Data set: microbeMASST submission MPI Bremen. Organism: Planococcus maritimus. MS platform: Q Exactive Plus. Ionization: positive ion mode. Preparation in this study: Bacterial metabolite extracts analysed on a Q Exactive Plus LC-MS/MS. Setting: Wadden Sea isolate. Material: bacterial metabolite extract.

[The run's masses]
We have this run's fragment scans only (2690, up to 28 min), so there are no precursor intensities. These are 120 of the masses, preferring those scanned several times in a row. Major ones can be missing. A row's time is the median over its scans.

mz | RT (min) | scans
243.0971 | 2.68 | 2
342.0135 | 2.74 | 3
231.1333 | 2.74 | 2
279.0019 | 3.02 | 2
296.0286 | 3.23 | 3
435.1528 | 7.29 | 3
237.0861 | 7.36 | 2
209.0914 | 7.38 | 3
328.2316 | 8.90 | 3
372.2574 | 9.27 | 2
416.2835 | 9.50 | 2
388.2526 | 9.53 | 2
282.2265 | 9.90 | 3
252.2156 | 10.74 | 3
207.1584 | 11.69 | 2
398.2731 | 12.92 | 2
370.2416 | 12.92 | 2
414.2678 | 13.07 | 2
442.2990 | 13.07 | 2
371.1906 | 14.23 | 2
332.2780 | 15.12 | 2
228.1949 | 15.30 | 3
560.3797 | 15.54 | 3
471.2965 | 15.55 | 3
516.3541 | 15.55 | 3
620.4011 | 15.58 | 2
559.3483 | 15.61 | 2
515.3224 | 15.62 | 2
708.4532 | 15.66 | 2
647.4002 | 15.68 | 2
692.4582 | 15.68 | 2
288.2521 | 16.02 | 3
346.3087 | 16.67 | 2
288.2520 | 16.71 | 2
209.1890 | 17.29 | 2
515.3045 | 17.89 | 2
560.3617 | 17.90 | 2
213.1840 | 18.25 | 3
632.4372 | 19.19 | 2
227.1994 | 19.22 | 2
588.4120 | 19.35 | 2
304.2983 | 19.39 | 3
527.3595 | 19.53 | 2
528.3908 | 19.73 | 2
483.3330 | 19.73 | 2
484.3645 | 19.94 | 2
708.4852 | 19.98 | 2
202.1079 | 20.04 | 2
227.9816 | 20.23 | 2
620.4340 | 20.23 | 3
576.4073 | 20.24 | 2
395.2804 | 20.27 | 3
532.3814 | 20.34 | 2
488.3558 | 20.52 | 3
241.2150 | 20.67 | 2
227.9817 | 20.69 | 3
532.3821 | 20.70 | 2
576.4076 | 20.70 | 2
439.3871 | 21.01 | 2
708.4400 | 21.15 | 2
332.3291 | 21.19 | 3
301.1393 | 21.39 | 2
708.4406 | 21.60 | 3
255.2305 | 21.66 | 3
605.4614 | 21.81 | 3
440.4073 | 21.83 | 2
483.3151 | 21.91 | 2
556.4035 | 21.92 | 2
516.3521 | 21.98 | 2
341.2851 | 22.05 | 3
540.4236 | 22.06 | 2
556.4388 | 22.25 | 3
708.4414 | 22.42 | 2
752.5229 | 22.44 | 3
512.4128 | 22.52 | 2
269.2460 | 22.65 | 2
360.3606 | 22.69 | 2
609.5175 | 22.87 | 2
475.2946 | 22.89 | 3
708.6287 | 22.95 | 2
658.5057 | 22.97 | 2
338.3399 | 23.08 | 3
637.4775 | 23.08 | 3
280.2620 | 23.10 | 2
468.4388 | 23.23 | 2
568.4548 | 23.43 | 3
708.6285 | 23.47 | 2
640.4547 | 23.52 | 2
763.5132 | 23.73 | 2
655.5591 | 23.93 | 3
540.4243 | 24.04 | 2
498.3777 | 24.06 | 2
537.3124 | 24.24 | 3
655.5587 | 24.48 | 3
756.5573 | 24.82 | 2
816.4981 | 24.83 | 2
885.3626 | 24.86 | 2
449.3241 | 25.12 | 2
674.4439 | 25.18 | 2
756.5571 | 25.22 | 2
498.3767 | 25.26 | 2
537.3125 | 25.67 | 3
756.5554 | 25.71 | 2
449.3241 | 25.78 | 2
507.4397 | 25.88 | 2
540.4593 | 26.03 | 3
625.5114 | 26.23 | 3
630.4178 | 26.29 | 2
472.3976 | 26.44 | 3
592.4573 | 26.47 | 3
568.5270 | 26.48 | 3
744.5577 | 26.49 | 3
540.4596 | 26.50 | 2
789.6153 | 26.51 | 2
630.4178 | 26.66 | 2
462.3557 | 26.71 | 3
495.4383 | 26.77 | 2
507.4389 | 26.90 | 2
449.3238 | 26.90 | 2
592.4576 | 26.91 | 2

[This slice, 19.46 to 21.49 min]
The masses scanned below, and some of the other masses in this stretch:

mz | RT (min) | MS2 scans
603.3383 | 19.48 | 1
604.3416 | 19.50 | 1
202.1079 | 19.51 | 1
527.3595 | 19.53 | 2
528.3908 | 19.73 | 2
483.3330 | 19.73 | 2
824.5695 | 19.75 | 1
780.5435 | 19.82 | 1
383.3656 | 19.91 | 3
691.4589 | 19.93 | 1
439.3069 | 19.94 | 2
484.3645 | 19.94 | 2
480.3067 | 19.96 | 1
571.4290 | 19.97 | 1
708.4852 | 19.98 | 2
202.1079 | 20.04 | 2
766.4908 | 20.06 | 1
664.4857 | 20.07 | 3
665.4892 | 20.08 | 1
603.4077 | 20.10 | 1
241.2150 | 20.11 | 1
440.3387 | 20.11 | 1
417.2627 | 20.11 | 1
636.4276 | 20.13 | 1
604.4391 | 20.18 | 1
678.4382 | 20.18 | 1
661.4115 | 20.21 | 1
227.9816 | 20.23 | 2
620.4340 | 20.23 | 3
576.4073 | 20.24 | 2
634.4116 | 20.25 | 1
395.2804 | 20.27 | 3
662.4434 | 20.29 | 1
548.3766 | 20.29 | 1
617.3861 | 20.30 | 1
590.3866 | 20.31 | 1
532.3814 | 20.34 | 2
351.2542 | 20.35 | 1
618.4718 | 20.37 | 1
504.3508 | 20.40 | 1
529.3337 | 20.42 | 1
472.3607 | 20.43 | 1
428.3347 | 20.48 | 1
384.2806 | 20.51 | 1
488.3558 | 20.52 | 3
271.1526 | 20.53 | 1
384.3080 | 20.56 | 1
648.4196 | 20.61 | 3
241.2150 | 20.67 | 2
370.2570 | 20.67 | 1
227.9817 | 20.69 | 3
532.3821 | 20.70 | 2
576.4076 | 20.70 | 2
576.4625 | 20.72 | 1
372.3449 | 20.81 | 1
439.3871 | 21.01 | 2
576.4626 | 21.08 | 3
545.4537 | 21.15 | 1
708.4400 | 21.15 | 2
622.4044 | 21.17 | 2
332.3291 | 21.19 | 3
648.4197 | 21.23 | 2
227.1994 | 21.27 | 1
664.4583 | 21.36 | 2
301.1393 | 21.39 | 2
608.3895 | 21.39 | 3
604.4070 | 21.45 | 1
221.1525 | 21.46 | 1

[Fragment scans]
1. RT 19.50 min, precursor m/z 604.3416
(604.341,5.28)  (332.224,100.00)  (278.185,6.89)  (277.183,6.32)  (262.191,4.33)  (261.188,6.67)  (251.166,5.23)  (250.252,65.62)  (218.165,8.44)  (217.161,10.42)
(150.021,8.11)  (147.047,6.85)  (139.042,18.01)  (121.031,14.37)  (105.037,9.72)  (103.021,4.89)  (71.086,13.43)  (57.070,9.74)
Small ions: 71.086 C5H11+, 57.070 C4H9+. Formula candidates: C29H54N3O6S2+ 0.32.

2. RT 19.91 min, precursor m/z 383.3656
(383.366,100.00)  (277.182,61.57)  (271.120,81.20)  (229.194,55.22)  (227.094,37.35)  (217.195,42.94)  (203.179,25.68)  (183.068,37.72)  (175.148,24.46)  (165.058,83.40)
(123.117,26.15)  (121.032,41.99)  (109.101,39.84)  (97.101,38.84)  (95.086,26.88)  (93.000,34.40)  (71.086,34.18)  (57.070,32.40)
Ion formula probably C28H47+.
Chance of each structure:
  33% Campesterol, CC(C)C(C)CCC(C)C1CCC2C3CC=C4CC(O)CCC4(C)C3CCC12C as [M+H-H2O]+
  6% C=C1CCC2(C)C(=CCC3C2CCC2(C)C(C(C)CCCC(C)C)CCC32)C1 as [M+H]+
  5% C=C(C)C(C)CCC(C)C1CCC2=C3CCC4CCCCC4(C)C3CCC21C as [M+H]+
  3% C=C(CCC(C)C1CCC2C3CCC4=CCCCC4(C)C3CCC12C)C(C)C as [M+H]+
  53% other
Annotated peaks:
  57.070 = C4H9+
  71.086 = C5H11+
  95.086 = C7H11+
  97.101 = C7H13+
  109.101 = C8H13+
  123.117 = C9H15+
  175.148 = C13H19+
  203.179 = C15H23+ (loss of C13H24)
  217.195 = C16H25+ (loss of C12H22)
  229.194 = C17H25+ (loss of C11H22)
  383.366 = C28H47+ (precursor)

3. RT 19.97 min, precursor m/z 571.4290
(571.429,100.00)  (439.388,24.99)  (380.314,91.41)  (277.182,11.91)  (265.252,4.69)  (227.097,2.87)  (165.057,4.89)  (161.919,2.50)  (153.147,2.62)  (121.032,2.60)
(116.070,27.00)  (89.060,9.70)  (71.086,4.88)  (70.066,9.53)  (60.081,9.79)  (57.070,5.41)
Neutral losses: C5H8O4 to 439.388. Formula candidates: C31H59N2O7+ 0.65. If C31H59N2O7+: assigned product ions: 439.388 C26H51N2O3+, 380.314 C23H42NO3+, 265.252 C18H33O+, 116.070 C5H10NO2+, 71.086 C5H11+, 70.066 C4H8N+, 60.081 C3H10N+, 57.070 C4H9+.

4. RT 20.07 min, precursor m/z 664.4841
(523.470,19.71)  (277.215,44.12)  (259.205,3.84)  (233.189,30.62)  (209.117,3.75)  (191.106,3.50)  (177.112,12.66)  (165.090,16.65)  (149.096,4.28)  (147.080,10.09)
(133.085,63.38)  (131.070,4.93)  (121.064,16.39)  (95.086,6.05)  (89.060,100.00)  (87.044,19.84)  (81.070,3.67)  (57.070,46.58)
Small ions: 133.085 C6H13O3+, 121.064 C8H9O+, 95.086 C7H11+, 89.060 C4H9O2+, 87.044 C4H7O2+, 57.070 C4H9+.

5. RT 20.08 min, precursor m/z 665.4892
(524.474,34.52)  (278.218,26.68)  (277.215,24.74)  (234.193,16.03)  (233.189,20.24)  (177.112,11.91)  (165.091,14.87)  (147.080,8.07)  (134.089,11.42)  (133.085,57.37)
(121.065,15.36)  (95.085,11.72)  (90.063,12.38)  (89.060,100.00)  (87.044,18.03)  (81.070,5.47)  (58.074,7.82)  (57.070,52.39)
Neutral losses: C2H8NO4P to 524.474. Small ions: 133.085 C6H13O3+, 121.065 C8H9O+, 95.085 C7H11+, 89.060 C4H9O2+, 87.044 C4H7O2+, 81.070 C6H9+, 57.070 C4H9+.

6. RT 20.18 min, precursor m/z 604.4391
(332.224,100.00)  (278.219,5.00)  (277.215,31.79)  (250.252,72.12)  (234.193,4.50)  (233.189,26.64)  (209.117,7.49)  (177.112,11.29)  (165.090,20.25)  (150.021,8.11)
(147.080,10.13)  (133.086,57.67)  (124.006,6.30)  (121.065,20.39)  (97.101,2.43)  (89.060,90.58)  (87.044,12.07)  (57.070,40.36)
Composition C32H62NO9+; not identified further. A better scan would help confirm this.
Annotated peaks:
  57.070 = C4H9+
  87.044 = C4H7O2+
  121.065 = C8H9O+
  147.080 = C10H11O+
  165.090 = C10H13O2+
  209.117 = C12H17O3+
  233.189 = C16H25O+
  250.252 = C17H32N+
  277.215 = C18H29O2+

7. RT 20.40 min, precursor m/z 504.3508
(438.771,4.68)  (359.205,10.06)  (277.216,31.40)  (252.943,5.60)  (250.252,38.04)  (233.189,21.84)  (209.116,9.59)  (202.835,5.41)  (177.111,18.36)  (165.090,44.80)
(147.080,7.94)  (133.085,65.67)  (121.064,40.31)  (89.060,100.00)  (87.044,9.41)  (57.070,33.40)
Composition C26H50NO8+; not identified further. Likely class: Benzene and substituted derivatives.
Annotated peaks:
  57.070 = C4H9+
  87.044 = C4H7O2+
  89.060 = C4H9O2+
  121.064 = C8H9O+
  133.085 = C6H13O3+
  147.080 = C10H11O+
  165.090 = C10H13O2+
  177.111 = C8H17O4+
  209.116 = C12H17O3+
  233.189 = C16H25O+
  250.252 = C17H32N+
  277.216 = C18H29O2+
  359.205 = C18H31O7+ (loss of C8H19NO)

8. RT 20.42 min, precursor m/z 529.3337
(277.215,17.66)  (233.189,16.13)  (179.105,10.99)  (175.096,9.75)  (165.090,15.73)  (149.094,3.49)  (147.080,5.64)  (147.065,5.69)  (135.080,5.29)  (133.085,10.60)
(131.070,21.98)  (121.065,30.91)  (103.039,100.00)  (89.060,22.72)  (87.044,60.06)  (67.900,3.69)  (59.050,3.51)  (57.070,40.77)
Composition C28H49O9+; not identified further.
Annotated peaks:
  57.070 = C4H9+
  87.044 = C4H7O2+
  89.060 = C4H9O2+
  103.039 = C4H7O3+
  121.065 = C8H9O+
  131.070 = C6H11O3+
  133.085 = C6H13O3+
  135.080 = C9H11O+
  147.065 = C6H11O4+
  147.080 = C10H11O+
  165.090 = C10H13O2+
  175.096 = C8H15O4+
  233.189 = C16H25O+

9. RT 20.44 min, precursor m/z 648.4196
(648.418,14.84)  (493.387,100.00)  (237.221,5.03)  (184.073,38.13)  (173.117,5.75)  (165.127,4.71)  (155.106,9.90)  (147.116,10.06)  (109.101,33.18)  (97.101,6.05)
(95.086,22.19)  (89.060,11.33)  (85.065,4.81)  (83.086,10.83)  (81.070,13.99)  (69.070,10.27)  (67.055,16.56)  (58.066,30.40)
Likely formula C33H62NO9P ([M+H]+, ion C33H63NO9P+). Likely class: Glycerophospholipids.
Chance of each structure for C33H62NO9P [M+H]+:
  15% CCCCCCCCC=CCCCCCCCC(=O)OCC(COP(=O)(O)OCCNC)OC(=O)CCCCCCCC=O (in silico)
  85% other
Annotated peaks:
  58.066 = C3H8N+
  67.055 = C5H7+
  69.070 = C5H9+
  81.070 = C6H9+
  83.086 = C6H11+
  85.065 = C5H9O+
  95.086 = C7H11+
  97.101 = C7H13+
  109.101 = C8H13+
  147.116 = C11H15+
  155.106 = C9H15O2+
  165.127 = C11H17O+
  173.117 = C9H17O3+
  184.073 = C5H15NO4P+
  237.221 = C16H29O+
  493.387 = C30H53O5+ (loss of C3H10NO4P)
  648.418 = C33H63NO9P+ (precursor)

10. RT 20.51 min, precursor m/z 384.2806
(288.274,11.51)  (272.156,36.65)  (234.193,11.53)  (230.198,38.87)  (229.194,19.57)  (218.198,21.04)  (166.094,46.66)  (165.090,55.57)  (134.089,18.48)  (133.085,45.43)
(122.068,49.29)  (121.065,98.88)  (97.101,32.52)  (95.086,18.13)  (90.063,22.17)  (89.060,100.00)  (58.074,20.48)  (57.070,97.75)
[M+H]+ of C22H38O5, probably Triton X-45(n=4), CC(C)(C)CC(C)(C)c1ccc(OCCOCCOCCOCCO)cc1. The selected precursor is its M+1 isotope peak.

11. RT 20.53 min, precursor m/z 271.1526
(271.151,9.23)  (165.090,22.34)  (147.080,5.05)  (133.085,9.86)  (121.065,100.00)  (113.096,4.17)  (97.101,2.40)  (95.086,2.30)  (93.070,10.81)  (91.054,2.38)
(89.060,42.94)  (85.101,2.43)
Composition C14H23O5+; not identified further. Possibly formed in the source.
Annotated peaks:
  89.060 = C4H9O2+ (loss of C10H14O3)
  93.070 = C7H9+ (loss of C7H14O5)
  113.096 = C7H13O+ (loss of C7H10O4)
  121.065 = C8H9O+ (loss of C6H14O4)
  133.085 = C6H13O3+ (loss of C8H10O2)
  147.080 = C10H11O+
  165.090 = C10H13O2+ (loss of C4H10O3)
  271.151 = C14H23O5+ (precursor)

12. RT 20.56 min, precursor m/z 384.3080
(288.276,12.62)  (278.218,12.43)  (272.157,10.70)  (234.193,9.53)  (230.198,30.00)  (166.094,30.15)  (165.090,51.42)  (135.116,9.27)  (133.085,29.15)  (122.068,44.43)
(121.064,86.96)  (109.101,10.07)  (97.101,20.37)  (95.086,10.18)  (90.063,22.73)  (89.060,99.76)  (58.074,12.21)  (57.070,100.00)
Likely formula C22H38O4 ([M+NH4]+, ion C22H42NO4+).
Annotated peaks:
  57.070 = C4H9+
  95.086 = C7H11+
  97.101 = C7H13+
  109.101 = C8H13+
  121.064 = C8H9O+
  135.116 = C10H15+
  165.090 = C10H13O2+

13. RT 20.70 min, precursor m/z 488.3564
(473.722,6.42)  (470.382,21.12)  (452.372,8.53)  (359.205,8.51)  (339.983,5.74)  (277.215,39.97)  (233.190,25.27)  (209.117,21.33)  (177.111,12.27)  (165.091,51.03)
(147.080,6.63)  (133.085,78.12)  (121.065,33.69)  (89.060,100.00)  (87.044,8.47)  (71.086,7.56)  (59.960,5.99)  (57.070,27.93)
[M+NH4]+ of C26H46O7, probably CC(C)(C)CC(C)(C)c1ccc(OCCOCCOCCOCCOCCOCCO)cc1.
Chance of each structure for C26H46O7 [M+NH4]+:
  75% CC(C)(C)CC(C)(C)c1ccc(OCCOCCOCCOCCOCCOCCO)cc1
  25% other
Annotated peaks:
  57.070 = C4H9+ (piece *C(C)(C)C)
  71.086 = C5H11+ (piece *CC(C)(C)C)
  87.044 = C4H7O2+
  121.065 = C8H9O+
  147.080 = C10H11O+
  165.091 = C10H13O2+
  209.117 = C12H17O3+
  233.190 = C16H25O+ (piece *CCOc1ccc(C(C)(C)CC(C)(C)C)cc1)
  359.205 = C18H31O7+ (piece *c1ccc(OCCOCCOCCOCCOCCOCCO)cc1)

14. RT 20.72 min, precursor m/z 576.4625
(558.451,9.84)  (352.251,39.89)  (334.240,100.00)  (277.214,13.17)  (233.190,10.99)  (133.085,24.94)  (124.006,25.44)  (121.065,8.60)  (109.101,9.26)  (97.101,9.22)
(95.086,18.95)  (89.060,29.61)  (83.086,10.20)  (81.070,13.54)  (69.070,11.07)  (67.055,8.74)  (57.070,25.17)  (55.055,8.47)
Likely formula C32H65NO5S ([M+H]+, ion C32H66NO5S+).
Annotated peaks:
  55.055 = C4H7+
  57.070 = C4H9+
  67.055 = C5H7+
  69.070 = C5H9+
  81.070 = C6H9+
  83.086 = C6H11+
  95.086 = C7H11+
  97.101 = C7H13+
  109.101 = C8H13+
  121.065 = C8H9O+
  124.006 = C2H6NO3S+
  233.190 = C16H25O+
  334.240 = C17H36NO3S+
  352.251 = C17H38NO4S+

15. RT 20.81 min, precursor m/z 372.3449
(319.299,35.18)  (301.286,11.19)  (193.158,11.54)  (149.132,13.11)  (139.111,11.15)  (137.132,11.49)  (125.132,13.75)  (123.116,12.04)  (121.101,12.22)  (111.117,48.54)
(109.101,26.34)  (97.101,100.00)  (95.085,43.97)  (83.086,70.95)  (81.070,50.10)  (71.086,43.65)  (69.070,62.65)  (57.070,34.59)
Composition C22H46NO3+; not identified further.
Annotated peaks:
  57.070 = C4H9+
  69.070 = C5H9+
  71.086 = C5H11+
  81.070 = C6H9+
  83.086 = C6H11+
  95.085 = C7H11+
  97.101 = C7H13+
  109.101 = C8H13+
  111.117 = C8H15+
  121.101 = C9H13+
  123.116 = C9H15+
  125.132 = C9H17+
  137.132 = C10H17+
  139.111 = C9H15O+
  149.132 = C11H17+
  193.158 = C13H21O+
  319.299 = C22H39O+ (loss of 2 H2O + NH3)

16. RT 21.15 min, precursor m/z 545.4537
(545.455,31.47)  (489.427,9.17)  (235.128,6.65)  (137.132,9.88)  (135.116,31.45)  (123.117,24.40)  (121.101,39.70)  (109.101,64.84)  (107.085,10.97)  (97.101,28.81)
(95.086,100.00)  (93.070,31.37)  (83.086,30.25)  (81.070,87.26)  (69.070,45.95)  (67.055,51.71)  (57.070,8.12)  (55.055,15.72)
Ion formula probably C35H61O4+.
Annotated peaks:
  55.055 = C4H7+
  57.070 = C4H9+
  67.055 = C5H7+
  69.070 = C5H9+
  81.070 = C6H9+
  83.086 = C6H11+
  93.070 = C7H9+
  95.086 = C7H11+
  97.101 = C7H13+
  107.085 = C8H11+
  109.101 = C8H13+
  121.101 = C9H13+
  123.117 = C9H15+
  135.116 = C10H15+
  137.132 = C10H17+
  545.455 = C35H61O4+ (precursor)

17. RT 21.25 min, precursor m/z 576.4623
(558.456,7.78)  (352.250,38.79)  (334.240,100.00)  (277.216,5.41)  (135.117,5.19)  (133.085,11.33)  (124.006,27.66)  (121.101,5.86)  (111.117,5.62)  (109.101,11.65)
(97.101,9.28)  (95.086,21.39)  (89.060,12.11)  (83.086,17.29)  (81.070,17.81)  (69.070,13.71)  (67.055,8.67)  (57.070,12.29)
Likely formula C32H65NO5S ([M+H]+, ion C32H66NO5S+). Likely class: Fatty Acyls.
Annotated peaks:
  57.070 = C4H9+
  67.055 = C5H7+
  69.070 = C5H9+
  81.070 = C6H9+
  83.086 = C6H11+
  95.086 = C7H11+
  97.101 = C7H13+
  109.101 = C8H13+
  111.117 = C8H15+
  121.101 = C9H13+
  124.006 = C2H6NO3S+
  135.117 = C10H15+
  277.216 = C18H29O2+
  334.240 = C17H36NO3S+
  352.250 = C17H38NO4S+
  558.456 = C32H64NO4S+ (loss of H2O)

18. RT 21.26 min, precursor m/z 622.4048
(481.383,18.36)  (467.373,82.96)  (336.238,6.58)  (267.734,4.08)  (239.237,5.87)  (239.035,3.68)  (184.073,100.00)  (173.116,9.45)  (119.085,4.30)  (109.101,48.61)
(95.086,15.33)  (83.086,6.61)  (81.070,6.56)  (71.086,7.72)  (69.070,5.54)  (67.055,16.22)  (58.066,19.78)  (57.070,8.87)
Composition C31H61NO9P+; not identified further.
Annotated peaks:
  57.070 = C4H9+
  58.066 = C3H8N+
  67.055 = C5H7+
  69.070 = C5H9+
  71.086 = C5H11+
  81.070 = C6H9+
  83.086 = C6H11+
  95.086 = C7H11+
  109.101 = C8H13+
  119.085 = C9H11+
  173.116 = C9H17O3+
  184.073 = C5H15NO4P+
  239.237 = C16H31O+
  336.238 = C16H34NO6+
  467.373 = C28H51O5+ (loss of C3H10NO4P)

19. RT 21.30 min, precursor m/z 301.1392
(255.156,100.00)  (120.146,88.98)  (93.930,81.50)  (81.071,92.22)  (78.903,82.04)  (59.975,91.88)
Ion formula probably C16H22NaO4+. A better scan would help confirm this.

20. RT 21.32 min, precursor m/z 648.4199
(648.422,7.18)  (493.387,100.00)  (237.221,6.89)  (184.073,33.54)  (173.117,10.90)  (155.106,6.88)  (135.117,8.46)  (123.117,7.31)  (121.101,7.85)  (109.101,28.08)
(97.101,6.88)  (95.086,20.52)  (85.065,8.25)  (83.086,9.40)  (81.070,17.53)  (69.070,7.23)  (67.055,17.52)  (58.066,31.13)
Likely formula C33H62NO9P ([M+H]+, ion C33H63NO9P+). Likely class: Glycerophospholipids.
Chance of each structure for C33H62NO9P [M+H]+:
  15% CCCCCCCCC=CCCCCCCCC(=O)OCC(COP(=O)(O)OCCNC)OC(=O)CCCCCCCC=O (in silico)
  85% other
Annotated peaks:
  58.066 = C3H8N+
  67.055 = C5H7+
  69.070 = C5H9+
  81.070 = C6H9+
  83.086 = C6H11+
  85.065 = C5H9O+
  95.086 = C7H11+
  97.101 = C7H13+
  109.101 = C8H13+
  121.101 = C9H13+
  123.117 = C9H15+
  135.117 = C10H15+
  155.106 = C9H15O2+
  173.117 = C9H17O3+
  184.073 = C5H15NO4P+
  237.221 = C16H29O+
  493.387 = C30H53O5+ (loss of C3H10NO4P)
  648.422 = C33H63NO9P+ (precursor)

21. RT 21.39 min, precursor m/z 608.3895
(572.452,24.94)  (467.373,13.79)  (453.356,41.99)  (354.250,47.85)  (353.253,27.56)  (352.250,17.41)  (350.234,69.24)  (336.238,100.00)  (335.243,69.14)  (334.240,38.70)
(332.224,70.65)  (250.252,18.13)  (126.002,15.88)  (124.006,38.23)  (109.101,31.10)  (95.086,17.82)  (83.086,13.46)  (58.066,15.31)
Composition C30H59NO9P+; not identified further. A better scan would help confirm this.
Annotated peaks:
  58.066 = C3H8N+
  83.086 = C6H11+
  95.086 = C7H11+
  109.101 = C8H13+
  250.252 = C17H32N+
  335.243 = C17H35O6+
  336.238 = C16H34NO6+
  453.356 = C27H49O5+ (loss of C3H10NO4P)
  467.373 = C28H51O5+ (loss of C2H8NO4P)

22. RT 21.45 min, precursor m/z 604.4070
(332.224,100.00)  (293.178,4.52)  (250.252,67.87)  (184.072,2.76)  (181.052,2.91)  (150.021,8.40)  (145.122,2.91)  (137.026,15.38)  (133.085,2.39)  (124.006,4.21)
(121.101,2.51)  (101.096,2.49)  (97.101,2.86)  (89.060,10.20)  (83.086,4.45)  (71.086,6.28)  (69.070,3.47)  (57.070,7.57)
Small ions: 89.060 C4H9O2+, 71.086 C5H11+, 57.070 C4H9+.

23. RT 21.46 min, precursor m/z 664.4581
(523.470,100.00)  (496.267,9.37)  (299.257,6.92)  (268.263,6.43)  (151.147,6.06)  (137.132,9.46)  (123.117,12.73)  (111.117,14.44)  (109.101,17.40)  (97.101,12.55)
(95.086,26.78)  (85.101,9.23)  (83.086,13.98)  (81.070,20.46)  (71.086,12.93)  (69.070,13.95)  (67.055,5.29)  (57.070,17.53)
Small ions: 151.147 C11H19+, 137.132 C10H17+, 123.117 C9H15+, 111.117 C8H15+, 109.101 C8H13+, 97.101 C7H13+, 95.086 C7H11+, 85.101 C6H13+, 83.086 C6H11+, 81.070 C6H9+, 71.086 C5H11+, 69.070 C5H9+, 67.055 C5H7+. Formula candidates: C34H66NO11+ 0.23.

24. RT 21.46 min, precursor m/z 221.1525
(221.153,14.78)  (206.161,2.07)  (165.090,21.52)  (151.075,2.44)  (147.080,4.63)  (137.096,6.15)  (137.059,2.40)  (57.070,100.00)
Tentatively 2,6-Di-tert-butyl-1,4-benzoquinone, CC(C)(C)C1=CC(=O)C=C(C(C)(C)C)C1=O (C14H20O2, [M+H]+).
Chance of each structure for C14H20O2 [M+H]+:
  60% 2,6-Di-tert-butyl-1,4-benzoquinone, CC(C)(C)C1=CC(=O)C=C(C(C)(C)C)C1=O
  13% CC(C)(C)C1=CC(=O)C(C(C)(C)C)=CC1=O
  5% 3,5-Di-tert-butyl-o-benzoquinone, CC(C)(C)C1=CC(=O)C(=O)C(C(C)(C)C)=C1
  22% other
Annotated peaks:
  57.070 = C4H9+ (loss of C10H12O2)
  137.096 = C9H13O+ (loss of C5H8O)
  147.080 = C10H11O+ (loss of C4H10O)
  165.090 = C10H13O2+ (loss of C4H8)
  221.153 = C14H21O2+ (precursor)

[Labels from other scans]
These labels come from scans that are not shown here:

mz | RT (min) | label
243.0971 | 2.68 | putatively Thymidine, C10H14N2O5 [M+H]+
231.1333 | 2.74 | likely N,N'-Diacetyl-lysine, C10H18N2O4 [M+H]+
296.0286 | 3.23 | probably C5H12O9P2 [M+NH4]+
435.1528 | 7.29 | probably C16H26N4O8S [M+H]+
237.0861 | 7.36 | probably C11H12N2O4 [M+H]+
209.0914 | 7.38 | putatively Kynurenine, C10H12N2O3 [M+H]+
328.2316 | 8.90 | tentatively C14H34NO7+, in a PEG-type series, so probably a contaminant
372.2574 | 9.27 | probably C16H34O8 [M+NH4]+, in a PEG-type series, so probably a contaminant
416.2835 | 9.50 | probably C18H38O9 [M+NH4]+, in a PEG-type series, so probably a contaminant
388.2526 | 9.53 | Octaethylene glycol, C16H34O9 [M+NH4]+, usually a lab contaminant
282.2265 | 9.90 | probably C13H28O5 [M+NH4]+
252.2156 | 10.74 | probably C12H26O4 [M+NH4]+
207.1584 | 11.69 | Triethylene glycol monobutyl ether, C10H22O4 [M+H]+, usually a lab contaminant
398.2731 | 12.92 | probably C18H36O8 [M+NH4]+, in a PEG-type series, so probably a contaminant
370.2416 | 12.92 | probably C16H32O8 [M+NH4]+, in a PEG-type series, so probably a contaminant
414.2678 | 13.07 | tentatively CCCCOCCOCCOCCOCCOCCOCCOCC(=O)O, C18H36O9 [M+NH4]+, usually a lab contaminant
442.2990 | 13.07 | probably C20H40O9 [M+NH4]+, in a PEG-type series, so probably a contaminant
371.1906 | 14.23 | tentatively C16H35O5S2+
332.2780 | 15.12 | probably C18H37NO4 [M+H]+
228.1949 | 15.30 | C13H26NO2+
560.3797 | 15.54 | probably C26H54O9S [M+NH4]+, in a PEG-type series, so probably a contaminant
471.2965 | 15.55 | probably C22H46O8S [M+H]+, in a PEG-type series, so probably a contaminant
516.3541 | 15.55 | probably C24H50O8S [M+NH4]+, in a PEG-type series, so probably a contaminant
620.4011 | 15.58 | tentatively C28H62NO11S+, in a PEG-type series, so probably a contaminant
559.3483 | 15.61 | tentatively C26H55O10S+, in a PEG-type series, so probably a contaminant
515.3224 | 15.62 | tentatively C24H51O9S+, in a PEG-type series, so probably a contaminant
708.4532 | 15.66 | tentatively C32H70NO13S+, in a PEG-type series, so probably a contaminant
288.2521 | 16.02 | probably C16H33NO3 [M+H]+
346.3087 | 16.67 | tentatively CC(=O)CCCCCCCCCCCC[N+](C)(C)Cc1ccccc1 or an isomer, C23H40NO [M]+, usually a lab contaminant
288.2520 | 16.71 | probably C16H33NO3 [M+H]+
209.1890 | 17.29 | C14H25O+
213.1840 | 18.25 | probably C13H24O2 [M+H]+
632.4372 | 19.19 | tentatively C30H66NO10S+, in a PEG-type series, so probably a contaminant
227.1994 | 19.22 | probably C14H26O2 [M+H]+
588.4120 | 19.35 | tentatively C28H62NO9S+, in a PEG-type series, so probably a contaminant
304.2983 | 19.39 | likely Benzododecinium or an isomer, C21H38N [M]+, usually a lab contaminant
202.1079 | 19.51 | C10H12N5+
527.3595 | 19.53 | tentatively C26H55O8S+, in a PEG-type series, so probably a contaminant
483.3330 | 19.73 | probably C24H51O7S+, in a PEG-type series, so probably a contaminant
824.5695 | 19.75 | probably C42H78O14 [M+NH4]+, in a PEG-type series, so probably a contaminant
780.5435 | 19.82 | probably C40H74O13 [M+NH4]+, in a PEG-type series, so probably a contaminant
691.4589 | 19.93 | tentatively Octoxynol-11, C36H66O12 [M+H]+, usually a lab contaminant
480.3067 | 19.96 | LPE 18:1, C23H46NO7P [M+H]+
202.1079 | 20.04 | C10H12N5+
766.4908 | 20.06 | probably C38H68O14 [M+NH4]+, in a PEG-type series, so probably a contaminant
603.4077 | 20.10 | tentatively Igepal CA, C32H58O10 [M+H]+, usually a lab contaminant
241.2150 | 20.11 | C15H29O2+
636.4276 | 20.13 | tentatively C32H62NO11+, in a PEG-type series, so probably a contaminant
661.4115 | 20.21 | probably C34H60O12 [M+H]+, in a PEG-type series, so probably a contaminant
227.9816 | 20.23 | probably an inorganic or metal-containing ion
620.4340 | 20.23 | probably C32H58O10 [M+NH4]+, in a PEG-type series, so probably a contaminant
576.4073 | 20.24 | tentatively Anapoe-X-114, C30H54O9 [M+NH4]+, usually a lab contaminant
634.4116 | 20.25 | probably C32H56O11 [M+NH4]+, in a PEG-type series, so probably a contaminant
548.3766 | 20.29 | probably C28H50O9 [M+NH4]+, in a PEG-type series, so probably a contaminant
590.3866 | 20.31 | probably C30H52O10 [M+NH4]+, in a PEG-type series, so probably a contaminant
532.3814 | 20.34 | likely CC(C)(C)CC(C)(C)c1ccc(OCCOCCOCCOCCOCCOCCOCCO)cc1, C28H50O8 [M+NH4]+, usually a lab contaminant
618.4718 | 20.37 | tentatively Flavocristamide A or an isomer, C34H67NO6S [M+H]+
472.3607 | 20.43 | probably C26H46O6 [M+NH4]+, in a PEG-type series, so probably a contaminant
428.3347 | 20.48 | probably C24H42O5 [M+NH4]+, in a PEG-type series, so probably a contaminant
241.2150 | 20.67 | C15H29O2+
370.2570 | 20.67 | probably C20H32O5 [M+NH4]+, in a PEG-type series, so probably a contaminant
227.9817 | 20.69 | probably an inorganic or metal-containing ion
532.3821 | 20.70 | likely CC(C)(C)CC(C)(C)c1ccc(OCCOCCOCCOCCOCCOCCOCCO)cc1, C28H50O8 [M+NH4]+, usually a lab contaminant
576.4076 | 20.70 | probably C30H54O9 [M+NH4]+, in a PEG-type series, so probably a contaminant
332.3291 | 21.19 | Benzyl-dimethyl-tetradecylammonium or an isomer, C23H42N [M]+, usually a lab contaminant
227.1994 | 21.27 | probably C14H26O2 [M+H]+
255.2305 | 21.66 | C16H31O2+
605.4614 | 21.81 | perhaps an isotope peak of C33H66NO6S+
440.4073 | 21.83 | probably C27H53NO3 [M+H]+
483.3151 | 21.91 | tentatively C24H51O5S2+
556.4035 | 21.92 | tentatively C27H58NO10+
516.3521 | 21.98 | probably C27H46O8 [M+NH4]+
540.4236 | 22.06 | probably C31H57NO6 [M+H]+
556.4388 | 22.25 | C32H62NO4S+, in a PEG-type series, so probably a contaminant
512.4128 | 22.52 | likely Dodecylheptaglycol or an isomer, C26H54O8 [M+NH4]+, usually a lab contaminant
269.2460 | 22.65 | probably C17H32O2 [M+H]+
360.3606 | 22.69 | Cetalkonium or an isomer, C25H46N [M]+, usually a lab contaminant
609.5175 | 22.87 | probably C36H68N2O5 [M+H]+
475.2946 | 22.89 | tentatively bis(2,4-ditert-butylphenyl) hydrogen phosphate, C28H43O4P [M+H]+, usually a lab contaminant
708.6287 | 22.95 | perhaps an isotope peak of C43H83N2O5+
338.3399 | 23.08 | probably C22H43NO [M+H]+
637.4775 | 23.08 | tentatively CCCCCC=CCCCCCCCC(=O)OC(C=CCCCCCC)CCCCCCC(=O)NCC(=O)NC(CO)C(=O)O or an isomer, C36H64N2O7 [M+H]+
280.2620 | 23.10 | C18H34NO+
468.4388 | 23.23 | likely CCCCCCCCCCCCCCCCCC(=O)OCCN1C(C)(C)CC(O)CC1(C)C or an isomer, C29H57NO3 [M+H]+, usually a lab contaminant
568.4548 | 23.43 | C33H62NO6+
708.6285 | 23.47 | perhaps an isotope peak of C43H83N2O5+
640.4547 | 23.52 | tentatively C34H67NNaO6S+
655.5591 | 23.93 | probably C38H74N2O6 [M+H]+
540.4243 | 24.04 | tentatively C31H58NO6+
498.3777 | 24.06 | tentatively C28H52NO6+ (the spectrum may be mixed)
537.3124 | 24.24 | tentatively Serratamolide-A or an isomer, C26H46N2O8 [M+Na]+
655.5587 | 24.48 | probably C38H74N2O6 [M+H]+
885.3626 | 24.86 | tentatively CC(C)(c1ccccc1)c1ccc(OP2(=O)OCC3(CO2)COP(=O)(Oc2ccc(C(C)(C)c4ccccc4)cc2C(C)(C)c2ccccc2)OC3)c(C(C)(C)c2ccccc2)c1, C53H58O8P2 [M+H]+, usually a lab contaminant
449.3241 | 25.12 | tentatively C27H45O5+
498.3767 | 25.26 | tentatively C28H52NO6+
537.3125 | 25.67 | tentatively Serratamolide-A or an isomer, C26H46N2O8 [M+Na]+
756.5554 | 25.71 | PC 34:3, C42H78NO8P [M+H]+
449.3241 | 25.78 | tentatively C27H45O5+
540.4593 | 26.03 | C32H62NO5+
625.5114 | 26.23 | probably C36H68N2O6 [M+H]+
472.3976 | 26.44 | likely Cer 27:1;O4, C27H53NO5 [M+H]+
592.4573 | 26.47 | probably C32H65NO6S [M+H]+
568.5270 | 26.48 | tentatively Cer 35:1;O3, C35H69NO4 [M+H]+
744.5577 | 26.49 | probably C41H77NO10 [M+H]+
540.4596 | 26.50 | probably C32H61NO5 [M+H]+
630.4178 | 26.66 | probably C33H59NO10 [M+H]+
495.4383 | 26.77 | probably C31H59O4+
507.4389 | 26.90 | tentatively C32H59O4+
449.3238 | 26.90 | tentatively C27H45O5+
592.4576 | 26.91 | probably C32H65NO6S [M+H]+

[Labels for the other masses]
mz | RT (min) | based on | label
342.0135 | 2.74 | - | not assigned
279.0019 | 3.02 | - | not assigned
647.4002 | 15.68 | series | probably an ethoxylated polymer, in a series with steps of C2H4O
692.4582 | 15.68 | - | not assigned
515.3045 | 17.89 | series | probably an ethoxylated polymer, in a series with steps of C2H4O
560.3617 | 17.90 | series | probably an ethoxylated polymer, in a series with steps of C2H4O
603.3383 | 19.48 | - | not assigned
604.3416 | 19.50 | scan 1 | not assigned
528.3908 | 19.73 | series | probably an ethoxylated polymer, in a series with steps of C2H4O
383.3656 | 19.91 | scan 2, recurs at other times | tentatively C28H47+ (perhaps background, or a peak's tail)
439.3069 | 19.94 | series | probably an ethoxylated polymer, in a series with steps of C2H4O
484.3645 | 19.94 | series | probably an ethoxylated polymer, in a series with steps of C2H4O
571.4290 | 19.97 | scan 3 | not assigned
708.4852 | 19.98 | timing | probably [M+NH4]+ of the molecule that gives 691.4589 (tentatively Octoxynol-11), usually a lab contaminant
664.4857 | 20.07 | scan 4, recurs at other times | not assigned (perhaps background, or a peak's tail)
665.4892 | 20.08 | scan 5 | not assigned
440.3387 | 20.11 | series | probably an ethoxylated polymer, in a series with steps of C2H4O
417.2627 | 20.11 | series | probably an ethoxylated polymer, in a series with steps of C2H4O
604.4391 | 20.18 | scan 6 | probably C32H62NO9+, in a PEG-type series, so probably a contaminant
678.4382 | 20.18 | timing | probably [M+NH4]+ of the molecule that gives 661.4115 (C34H60O12), in a PEG-type series, so probably a contaminant
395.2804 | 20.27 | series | probably an ethoxylated polymer, in a series with steps of C2H4O
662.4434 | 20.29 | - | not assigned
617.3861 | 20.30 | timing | probably [M+H]+ of the molecule that gives 634.4116 (C32H56O11), in a PEG-type series, so probably a contaminant
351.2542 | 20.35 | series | probably an ethoxylated polymer, in a series with steps of C2H4O
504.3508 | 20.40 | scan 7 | C26H50NO8+, in a PEG-type series, so probably a contaminant
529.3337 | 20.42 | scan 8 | C28H49O9+, in a PEG-type series, so probably a contaminant
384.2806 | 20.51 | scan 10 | perhaps an isotope peak of C22H39O5+
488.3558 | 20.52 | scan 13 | likely CC(C)(C)CC(C)(C)c1ccc(OCCOCCOCCOCCOCCOCCO)cc1, C26H46O7 [M+NH4]+, usually a lab contaminant
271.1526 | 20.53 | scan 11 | C14H23O5+
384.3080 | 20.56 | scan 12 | probably C22H38O4 [M+NH4]+, in a PEG-type series, so probably a contaminant
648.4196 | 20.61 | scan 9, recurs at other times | probably C33H62NO9P [M+H]+ (perhaps background, or a peak's tail)
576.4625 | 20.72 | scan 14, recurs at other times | probably C32H65NO5S [M+H]+ (perhaps background, or a peak's tail)
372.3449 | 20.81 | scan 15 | C22H46NO3+
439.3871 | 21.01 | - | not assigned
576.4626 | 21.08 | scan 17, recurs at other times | probably C32H65NO5S [M+H]+ (perhaps background, or a peak's tail)
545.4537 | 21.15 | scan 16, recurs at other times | tentatively C35H61O4+ (perhaps background, or a peak's tail)
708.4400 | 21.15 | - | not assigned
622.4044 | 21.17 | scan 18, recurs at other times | C31H61NO9P+ (perhaps background, or a peak's tail)
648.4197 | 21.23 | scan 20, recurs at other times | probably C33H62NO9P [M+H]+ (perhaps background, or a peak's tail)
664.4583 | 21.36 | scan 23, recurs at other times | not assigned (perhaps background, or a peak's tail)
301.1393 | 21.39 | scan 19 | tentatively C16H22NaO4+
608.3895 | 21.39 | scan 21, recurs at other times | probably C30H59NO9P+ (perhaps background, or a peak's tail)
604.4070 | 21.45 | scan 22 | not assigned
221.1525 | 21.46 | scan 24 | tentatively 2,6-Di-tert-butyl-1,4-benzoquinone, C14H20O2 [M+H]+, usually a lab contaminant
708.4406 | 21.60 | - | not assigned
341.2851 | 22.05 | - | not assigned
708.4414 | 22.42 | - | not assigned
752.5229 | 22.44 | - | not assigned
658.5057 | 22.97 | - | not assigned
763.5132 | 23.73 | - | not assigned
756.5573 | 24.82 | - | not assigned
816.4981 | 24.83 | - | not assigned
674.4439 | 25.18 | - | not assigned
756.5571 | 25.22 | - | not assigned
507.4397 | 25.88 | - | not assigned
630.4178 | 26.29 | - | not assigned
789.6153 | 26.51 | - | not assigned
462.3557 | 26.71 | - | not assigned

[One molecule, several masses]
- At 19.93 min, 2 masses probably come from one molecule, tentatively Octoxynol-11 (C36H66O12), usually a lab contaminant: 691.4589 [M+H]+ and 708.4852 [M+NH4]+.
- At 20.21 min, 2 masses probably come from one molecule, C34H60O12, in a PEG-type series, so probably a contaminant: 661.4115 [M+H]+ and 678.4382 [M+NH4]+.
- At 20.25 min, 2 masses probably come from one molecule, C32H56O11, in a PEG-type series, so probably a contaminant: 634.4116 [M+NH4]+ and 617.3861 [M+H]+.